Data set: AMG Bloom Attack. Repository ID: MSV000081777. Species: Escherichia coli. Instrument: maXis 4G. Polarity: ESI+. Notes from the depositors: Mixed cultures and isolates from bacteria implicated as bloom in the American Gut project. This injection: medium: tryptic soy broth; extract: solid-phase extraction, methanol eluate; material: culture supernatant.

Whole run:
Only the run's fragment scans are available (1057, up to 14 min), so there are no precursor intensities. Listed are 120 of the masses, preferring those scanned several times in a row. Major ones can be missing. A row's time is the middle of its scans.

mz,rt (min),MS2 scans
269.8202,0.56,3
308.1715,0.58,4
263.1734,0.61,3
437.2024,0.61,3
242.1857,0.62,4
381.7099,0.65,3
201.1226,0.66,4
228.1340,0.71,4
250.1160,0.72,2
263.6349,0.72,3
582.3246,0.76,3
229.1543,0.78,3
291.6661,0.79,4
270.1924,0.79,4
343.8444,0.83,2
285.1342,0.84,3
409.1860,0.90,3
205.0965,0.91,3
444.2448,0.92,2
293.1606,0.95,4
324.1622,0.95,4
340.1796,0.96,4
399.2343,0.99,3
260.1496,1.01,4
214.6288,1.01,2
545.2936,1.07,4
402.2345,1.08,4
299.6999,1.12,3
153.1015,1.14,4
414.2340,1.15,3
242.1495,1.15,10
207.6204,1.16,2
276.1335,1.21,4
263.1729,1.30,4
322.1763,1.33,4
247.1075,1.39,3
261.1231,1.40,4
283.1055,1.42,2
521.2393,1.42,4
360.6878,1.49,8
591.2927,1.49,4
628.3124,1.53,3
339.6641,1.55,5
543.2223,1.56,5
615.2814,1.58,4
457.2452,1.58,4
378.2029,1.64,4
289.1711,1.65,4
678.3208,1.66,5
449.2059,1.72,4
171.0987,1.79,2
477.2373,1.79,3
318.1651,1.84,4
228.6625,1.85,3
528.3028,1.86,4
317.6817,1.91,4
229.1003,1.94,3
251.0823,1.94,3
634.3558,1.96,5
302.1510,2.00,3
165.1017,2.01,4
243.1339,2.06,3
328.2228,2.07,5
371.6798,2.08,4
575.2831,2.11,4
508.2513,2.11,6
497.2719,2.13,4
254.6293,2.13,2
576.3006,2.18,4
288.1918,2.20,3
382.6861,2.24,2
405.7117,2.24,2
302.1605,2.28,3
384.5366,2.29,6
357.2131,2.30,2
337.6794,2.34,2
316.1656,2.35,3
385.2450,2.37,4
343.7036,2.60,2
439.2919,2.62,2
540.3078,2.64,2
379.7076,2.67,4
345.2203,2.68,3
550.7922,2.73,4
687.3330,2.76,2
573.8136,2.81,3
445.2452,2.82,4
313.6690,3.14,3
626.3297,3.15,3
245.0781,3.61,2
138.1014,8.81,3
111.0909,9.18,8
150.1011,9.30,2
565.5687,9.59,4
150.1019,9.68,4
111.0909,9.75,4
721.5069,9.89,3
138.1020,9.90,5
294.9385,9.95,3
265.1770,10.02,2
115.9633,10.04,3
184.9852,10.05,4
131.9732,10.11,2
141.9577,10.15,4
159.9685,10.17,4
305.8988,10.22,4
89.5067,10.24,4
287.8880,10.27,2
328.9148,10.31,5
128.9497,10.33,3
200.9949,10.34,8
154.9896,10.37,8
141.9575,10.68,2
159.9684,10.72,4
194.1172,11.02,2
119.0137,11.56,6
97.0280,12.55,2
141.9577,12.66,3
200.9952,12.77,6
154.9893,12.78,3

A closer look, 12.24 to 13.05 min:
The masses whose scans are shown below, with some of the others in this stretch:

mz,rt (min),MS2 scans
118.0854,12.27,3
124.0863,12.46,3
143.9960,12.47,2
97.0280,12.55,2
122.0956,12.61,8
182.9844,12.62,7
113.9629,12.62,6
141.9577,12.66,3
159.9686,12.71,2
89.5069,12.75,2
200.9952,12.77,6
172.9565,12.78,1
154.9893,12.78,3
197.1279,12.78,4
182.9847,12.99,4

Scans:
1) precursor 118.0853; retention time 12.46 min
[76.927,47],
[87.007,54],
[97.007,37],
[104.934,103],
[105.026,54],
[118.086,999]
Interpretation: Ion formula probably C5H12NO2+. This scan alone may not settle the call.

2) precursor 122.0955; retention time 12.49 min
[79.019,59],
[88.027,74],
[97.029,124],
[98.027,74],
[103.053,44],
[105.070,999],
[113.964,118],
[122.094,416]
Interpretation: Losses from the precursor: NH3 to 105.070. The ion is C8H12N+. This scan alone may not settle the call. Estimated probability 0.97.

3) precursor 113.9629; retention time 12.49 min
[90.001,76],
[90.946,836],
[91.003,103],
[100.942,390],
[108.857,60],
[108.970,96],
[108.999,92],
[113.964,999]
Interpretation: Probably not a sample metabolite as such: iron adduct ion, FeC2H4NO+. This scan alone may not settle the call. Estimated probability 0.90.

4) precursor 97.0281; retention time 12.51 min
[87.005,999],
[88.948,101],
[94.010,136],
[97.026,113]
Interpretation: Ion formula probably C5H5O2+. This scan alone may not settle the call.

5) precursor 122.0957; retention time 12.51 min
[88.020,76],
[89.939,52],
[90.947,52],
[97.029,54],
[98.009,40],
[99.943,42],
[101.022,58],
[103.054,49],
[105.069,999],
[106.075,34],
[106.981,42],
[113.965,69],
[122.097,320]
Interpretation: Losses from the precursor: NH3 to 105.069. The ion is C8H12N+. This scan alone may not settle the call. Estimated probability 0.96.

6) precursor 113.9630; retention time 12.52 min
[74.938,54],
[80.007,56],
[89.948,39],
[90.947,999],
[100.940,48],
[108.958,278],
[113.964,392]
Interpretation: Probably not a sample metabolite as such: iron adduct ion, FeC2H4NO+. This scan alone may not settle the call. Estimated probability 0.95.

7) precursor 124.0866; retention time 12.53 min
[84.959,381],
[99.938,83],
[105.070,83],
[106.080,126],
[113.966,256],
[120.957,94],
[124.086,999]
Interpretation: Ion formula probably C6H10N3+. This scan alone may not settle the call.

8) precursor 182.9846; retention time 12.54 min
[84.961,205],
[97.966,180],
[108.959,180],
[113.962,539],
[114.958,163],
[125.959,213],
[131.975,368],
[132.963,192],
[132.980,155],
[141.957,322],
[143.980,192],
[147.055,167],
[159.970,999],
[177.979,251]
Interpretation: Reads as inorganic or metal-containing ion. This scan alone may not settle the call. Estimated probability 0.78.

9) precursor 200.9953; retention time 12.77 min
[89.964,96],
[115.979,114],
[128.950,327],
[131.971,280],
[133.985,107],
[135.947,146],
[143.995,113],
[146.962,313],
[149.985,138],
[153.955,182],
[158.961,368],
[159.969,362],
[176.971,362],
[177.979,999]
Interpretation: Reads as inorganic or metal-containing ion. Estimated probability 0.80.

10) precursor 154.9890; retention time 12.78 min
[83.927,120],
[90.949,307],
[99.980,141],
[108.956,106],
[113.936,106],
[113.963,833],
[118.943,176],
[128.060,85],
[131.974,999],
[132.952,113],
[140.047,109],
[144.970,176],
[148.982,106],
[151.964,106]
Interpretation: Reads as inorganic or metal-containing ion. Estimated probability 0.80.

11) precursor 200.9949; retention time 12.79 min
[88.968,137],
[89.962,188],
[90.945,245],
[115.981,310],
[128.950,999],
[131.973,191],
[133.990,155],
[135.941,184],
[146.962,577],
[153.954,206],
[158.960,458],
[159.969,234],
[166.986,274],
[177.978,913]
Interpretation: Reads as inorganic or metal-containing ion. This scan alone may not settle the call. Estimated probability 0.78.

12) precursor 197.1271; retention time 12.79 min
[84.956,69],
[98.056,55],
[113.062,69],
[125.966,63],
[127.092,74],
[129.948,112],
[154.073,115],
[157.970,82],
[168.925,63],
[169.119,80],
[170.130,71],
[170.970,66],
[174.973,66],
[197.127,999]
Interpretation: Ion formula probably C10H17N2O2+. This scan alone may not settle the call.

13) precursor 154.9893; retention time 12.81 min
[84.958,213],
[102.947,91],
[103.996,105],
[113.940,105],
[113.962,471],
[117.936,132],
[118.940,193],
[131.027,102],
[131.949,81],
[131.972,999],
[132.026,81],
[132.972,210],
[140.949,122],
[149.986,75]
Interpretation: Reads as inorganic or metal-containing ion. This scan alone may not settle the call. Estimated probability 0.78.

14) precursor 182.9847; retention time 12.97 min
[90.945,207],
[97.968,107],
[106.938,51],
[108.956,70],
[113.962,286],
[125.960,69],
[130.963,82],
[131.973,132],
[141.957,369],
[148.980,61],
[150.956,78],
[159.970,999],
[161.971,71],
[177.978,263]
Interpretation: Reads as inorganic or metal-containing ion. Estimated probability 0.80.

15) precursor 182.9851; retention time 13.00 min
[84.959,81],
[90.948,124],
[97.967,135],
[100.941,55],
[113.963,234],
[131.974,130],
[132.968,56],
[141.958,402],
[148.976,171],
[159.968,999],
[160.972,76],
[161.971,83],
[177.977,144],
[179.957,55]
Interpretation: Reads as inorganic or metal-containing ion. Estimated probability 0.80.

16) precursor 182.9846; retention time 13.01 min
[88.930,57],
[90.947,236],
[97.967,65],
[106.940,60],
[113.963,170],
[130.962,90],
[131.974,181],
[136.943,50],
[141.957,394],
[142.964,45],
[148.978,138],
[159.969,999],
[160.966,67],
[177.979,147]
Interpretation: Reads as inorganic or metal-containing ion. This scan alone may not settle the call. Estimated probability 0.78.

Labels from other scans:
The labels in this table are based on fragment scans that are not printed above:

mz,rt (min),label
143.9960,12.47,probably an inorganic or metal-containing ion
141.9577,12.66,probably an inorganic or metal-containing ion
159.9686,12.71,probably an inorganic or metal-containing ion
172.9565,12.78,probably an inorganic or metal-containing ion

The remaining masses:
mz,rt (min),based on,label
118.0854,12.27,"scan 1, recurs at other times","tentatively C5H12NO2+ (perhaps background, or a peak's tail)"
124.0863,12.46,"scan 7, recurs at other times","tentatively C6H10N3+ (perhaps background, or a peak's tail)"
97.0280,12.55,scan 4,tentatively C5H5O2+
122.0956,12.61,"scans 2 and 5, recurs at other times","probably C8H12N+ (perhaps background, or a peak's tail)"
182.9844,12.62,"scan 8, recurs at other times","probably an inorganic or metal-containing ion (perhaps background, or a peak's tail)"
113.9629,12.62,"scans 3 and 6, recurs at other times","probably an iron adduct ion (perhaps background, or a peak's tail)"
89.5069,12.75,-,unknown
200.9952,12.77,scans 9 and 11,probably an inorganic or metal-containing ion
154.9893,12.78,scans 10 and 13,probably an inorganic or metal-containing ion
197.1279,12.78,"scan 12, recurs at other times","tentatively C10H17N2O2+ (perhaps background, or a peak's tail)"
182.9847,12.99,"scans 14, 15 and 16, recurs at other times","probably an inorganic or metal-containing ion (perhaps background, or a peak's tail)"